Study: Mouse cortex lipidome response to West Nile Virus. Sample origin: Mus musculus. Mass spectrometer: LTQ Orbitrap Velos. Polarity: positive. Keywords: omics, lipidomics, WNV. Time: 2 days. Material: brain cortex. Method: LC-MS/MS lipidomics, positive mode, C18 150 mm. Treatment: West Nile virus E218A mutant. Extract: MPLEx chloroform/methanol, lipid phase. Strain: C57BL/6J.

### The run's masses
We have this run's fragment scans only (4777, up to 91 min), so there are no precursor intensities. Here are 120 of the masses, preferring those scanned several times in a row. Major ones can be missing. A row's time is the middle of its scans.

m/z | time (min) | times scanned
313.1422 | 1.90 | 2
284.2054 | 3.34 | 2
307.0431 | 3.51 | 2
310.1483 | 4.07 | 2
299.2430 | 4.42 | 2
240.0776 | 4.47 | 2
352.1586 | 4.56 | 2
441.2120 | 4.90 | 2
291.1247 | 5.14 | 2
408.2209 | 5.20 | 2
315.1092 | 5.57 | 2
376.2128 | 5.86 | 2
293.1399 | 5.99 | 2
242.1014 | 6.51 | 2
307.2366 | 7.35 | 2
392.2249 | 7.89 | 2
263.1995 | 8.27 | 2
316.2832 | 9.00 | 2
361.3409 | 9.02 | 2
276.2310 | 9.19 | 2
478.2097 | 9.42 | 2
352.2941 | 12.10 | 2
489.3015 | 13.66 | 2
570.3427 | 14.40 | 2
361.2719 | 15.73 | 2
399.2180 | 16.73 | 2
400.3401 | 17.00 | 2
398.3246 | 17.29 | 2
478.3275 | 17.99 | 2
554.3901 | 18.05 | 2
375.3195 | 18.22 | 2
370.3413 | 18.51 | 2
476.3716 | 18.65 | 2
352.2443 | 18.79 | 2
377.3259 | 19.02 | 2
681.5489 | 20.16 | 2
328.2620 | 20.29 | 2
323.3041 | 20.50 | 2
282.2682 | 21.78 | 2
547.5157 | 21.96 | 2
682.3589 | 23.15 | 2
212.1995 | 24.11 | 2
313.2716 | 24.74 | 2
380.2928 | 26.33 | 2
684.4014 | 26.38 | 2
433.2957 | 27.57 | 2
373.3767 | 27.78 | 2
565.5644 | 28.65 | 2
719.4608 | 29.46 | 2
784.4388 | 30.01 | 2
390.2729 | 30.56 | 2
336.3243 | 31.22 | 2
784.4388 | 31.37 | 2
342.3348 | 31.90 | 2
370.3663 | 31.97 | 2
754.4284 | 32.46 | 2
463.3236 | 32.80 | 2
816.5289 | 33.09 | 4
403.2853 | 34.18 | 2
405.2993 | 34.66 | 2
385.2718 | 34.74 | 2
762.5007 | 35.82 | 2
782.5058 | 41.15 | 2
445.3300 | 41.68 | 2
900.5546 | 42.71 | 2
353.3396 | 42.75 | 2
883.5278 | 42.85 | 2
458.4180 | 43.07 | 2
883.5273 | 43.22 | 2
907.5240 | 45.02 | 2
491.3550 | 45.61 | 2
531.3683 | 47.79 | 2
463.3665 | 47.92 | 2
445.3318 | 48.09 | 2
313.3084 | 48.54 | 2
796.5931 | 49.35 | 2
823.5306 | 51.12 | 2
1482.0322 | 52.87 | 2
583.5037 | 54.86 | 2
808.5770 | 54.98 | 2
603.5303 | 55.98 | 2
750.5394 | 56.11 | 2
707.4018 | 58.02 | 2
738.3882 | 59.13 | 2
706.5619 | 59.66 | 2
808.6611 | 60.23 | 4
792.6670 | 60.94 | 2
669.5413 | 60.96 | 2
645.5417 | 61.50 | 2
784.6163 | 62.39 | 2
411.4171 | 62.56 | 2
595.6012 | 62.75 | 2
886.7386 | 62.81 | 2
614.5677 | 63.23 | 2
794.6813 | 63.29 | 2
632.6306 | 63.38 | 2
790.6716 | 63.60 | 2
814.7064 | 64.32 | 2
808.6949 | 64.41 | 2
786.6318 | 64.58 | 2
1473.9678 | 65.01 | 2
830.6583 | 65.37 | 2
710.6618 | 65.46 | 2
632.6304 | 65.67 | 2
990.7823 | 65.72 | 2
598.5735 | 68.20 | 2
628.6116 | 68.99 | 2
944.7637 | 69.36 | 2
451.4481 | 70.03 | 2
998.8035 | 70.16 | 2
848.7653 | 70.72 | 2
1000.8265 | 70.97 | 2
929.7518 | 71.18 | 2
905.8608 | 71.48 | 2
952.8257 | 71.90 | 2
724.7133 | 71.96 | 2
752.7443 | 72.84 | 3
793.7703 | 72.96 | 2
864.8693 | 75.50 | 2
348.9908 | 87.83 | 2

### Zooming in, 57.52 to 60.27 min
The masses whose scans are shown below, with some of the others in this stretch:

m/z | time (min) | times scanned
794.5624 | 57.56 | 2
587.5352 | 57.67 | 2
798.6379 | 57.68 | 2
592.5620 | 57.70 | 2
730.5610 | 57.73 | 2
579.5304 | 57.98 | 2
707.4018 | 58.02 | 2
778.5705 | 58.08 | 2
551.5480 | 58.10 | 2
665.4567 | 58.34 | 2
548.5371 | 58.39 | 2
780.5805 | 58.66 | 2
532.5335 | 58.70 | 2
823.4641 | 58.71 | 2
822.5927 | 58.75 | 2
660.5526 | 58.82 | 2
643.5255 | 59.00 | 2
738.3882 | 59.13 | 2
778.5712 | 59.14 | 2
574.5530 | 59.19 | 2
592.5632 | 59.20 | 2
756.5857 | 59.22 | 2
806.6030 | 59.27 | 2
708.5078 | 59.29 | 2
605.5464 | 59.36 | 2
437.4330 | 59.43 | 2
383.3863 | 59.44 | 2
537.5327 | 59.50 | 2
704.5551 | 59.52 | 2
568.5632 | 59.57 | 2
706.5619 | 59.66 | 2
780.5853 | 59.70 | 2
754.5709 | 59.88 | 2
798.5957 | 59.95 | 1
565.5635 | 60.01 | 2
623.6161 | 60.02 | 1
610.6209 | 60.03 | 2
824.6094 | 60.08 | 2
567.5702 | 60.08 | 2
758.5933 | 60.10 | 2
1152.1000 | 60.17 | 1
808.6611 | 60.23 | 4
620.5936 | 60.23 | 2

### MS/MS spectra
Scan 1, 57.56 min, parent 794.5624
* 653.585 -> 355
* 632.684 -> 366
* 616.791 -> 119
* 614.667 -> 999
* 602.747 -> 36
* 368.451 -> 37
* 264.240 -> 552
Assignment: Best ion formula, uncertain: C45H81NO8P+. This scan alone may not settle the call. Much of the strong signal is not assigned to this ion.

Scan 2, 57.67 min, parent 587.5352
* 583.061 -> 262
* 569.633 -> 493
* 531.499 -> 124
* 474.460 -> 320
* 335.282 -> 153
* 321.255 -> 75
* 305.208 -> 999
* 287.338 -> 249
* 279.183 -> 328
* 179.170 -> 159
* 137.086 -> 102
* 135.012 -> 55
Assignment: Best ion formula, uncertain: C39H71O3+. This scan alone may not settle the call. Much of the strong signal is not assigned to this ion.

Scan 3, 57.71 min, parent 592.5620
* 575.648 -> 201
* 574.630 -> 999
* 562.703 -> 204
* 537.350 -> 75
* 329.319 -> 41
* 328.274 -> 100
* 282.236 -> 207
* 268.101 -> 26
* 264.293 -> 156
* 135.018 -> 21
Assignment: Composition C38H74NO3+; not identified further. This scan alone may not settle the call. Much of the strong signal is not assigned to this ion.

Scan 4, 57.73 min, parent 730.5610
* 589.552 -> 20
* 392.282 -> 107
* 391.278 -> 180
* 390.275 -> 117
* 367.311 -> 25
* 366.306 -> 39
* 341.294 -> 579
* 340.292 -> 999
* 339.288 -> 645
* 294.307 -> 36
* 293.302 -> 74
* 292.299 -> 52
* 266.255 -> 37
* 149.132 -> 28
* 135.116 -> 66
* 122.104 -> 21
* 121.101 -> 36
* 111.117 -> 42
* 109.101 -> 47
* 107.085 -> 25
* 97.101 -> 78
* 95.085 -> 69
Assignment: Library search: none. Formula: undetermined. Low-mass fragments fit 135.116 C10H15+, 97.101 C7H13+, 95.085 C7H11+.

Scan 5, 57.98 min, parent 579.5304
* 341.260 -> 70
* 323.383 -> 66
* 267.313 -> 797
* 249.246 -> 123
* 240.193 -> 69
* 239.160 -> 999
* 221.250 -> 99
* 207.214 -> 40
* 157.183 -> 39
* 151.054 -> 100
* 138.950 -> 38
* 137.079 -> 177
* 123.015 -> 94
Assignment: Composition C37H71O4+; not identified further. This scan alone may not settle the call.

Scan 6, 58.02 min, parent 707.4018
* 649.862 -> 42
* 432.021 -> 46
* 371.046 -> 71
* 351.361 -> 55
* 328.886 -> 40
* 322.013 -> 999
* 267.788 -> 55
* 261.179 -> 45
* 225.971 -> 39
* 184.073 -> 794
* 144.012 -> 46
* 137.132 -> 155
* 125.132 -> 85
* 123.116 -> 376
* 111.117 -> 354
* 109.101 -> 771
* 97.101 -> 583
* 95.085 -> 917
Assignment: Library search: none. Candidate ion formulas, none certain: C44H55N2O6+, score 0.14. Low-mass fragments fit 137.132 C10H17+, 125.132 C9H17+, 123.116 C9H15+, 111.117 C8H15+, 109.101 C8H13+, 97.101 C7H13+, 95.085 C7H11+.

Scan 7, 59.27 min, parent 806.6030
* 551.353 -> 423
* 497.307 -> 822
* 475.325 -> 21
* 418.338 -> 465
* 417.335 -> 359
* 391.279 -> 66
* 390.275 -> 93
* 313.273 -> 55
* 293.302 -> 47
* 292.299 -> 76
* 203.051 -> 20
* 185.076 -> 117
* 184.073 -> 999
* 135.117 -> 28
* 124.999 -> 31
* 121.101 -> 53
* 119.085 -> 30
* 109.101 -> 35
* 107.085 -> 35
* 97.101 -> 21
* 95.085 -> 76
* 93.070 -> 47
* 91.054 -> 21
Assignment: Precursor ion composition C47H85NO7P+; no structure assigned.
Peak formulas, by exact mass:
  417.335 = C27H45O3+
  390.275 = C20H41NO4P+
  313.273 = C19H37O3+
  292.299 = C20H38N+
  184.073 = C5H15NO4P+
  121.101 = C9H13+
  95.085 = C7H11+
  93.070 = C7H9+

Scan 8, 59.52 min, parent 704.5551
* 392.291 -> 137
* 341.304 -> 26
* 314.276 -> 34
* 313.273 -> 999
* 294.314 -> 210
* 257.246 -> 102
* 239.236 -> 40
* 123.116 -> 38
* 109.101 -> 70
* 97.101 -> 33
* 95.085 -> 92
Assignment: [M+H]+ of PE O-34:1, C39H78NO7P. Confidence 0.98.
Peak formulas, by exact mass:
  392.291 = C20H43NO4P+
  313.273 = C19H37O3+
  294.314 = C20H40N+
  257.246 = C16H33O2+
  109.101 = C8H13+
  95.085 = C7H11+

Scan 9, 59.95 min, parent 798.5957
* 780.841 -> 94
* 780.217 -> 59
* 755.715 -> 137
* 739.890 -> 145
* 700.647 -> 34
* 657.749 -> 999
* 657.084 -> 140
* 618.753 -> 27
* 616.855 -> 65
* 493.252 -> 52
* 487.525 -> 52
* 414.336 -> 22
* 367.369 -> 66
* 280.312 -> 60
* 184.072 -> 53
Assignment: Composition C45H85NO8P+; not identified further. This scan alone may not settle the call. Much of the strong signal is not assigned to this ion.

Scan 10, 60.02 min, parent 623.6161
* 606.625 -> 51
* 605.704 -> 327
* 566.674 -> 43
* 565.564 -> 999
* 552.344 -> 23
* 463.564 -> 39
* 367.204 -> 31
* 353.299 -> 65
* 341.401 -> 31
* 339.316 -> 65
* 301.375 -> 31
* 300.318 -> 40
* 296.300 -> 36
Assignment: Likely inorganic or metal-containing ion. This scan alone may not settle the call. Confidence 0.78.

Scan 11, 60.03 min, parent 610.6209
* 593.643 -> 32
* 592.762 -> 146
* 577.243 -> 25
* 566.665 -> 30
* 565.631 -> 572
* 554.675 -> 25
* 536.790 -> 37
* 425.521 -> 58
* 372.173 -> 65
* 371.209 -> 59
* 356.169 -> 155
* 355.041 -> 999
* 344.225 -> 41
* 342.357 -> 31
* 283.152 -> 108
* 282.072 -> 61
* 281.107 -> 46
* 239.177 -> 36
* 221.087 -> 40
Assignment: Likely siloxane background ion. This scan alone may not settle the call. Confidence 0.93.

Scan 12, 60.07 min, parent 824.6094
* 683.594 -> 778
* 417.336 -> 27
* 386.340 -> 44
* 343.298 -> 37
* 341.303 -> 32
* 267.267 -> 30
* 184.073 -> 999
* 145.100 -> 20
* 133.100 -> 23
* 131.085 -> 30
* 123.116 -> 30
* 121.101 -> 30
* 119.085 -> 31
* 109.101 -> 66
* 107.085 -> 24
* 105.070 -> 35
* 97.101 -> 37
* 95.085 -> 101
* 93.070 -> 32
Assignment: Composition C47H87NO8P+; not identified further. Confidence 0.99. Class: Glycerophospholipids.
Peak formulas, by exact mass:
  683.594 = C45H79O4+
  386.340 = C26H44NO+
  184.073 = C5H15NO4P+
  109.101 = C8H13+
  95.085 = C7H11+

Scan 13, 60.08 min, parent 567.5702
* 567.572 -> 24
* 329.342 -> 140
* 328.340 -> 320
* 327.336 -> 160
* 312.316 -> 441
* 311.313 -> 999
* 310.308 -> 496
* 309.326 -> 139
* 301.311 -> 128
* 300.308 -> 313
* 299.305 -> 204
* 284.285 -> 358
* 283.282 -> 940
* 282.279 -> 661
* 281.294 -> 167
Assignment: Composition C36H73N2O2+; not identified further. The selected precursor is its M+2 isotope peak.

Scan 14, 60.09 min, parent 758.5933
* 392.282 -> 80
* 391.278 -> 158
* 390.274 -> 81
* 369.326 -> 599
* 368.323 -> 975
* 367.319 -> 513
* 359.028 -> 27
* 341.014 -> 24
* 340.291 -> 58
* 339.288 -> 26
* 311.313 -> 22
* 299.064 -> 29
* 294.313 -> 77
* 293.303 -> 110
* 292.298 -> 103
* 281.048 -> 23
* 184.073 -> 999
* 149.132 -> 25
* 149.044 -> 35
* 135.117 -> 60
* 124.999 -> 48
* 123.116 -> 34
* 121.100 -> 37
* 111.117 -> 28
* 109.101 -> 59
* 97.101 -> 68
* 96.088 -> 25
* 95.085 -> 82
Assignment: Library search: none. Formula: undetermined. Low-mass fragments fit 135.117 C10H15+, 109.101 C8H13+, 97.101 C7H13+, 95.085 C7H11+.

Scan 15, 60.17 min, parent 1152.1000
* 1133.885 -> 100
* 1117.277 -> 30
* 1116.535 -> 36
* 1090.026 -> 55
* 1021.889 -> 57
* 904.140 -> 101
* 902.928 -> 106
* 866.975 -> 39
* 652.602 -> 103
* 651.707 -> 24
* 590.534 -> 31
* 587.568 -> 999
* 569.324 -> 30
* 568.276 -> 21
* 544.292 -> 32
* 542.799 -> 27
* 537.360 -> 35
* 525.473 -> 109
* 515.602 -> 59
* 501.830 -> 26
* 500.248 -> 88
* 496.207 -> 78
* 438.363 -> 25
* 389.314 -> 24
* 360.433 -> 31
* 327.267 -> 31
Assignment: Best ion formula, uncertain: C72H144N4NaO4+. This ion alone may not settle the call. Much of the strong signal is not assigned to this ion.

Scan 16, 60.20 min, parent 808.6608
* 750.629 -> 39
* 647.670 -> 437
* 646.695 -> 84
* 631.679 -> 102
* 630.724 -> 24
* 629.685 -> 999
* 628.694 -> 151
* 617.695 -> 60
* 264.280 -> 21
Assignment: Composition C48H90NO8+; not identified further. This scan alone may not settle the call.

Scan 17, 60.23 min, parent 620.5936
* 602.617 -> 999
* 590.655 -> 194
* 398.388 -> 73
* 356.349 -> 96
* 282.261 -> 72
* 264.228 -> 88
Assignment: Likely inorganic or metal-containing ion. Confidence 0.80.

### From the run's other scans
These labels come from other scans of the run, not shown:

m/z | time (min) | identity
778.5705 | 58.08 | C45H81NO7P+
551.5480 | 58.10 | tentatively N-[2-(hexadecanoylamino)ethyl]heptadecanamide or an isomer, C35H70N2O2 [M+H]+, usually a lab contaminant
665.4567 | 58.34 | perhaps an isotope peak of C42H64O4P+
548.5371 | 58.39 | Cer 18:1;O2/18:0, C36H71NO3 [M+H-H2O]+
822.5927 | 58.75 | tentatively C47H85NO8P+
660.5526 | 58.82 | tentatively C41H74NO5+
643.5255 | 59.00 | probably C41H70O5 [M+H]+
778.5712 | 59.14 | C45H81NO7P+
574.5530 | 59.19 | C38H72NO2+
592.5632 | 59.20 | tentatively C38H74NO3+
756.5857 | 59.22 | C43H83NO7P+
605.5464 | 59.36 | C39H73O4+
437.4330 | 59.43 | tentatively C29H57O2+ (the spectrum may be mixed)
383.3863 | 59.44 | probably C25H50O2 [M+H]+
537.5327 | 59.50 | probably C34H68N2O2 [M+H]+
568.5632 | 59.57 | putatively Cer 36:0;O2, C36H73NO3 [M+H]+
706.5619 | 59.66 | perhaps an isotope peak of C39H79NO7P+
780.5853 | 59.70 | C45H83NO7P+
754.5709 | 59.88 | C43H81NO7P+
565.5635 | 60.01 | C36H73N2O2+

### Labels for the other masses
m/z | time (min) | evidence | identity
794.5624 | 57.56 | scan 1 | tentatively C45H81NO8P+ (the spectrum may be mixed)
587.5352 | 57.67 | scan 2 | tentatively C39H71O3+ (the spectrum may be mixed)
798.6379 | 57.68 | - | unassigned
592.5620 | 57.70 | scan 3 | probably C38H74NO3+ (the spectrum may be mixed)
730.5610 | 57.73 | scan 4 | unassigned
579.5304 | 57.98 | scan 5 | probably C37H71O4+
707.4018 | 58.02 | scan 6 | unassigned
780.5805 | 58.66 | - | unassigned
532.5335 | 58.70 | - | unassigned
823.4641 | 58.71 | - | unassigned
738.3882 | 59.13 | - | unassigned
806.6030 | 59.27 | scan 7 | C47H85NO7P+
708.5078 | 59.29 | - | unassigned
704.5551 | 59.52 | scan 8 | PE O-34:1, C39H78NO7P [M+H]+
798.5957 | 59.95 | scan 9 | probably C45H85NO8P+ (the spectrum may be mixed)
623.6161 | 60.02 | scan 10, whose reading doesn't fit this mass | unassigned
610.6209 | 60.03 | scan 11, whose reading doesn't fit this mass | unassigned
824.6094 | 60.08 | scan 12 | C47H87NO8P+
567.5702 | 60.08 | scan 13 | perhaps an isotope peak of C36H73N2O2+
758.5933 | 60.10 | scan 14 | unassigned
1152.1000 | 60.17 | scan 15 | tentatively C72H144N4NaO4+ (the spectrum may be mixed)
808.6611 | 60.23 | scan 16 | probably C48H90NO8+
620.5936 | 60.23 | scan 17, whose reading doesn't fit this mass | unassigned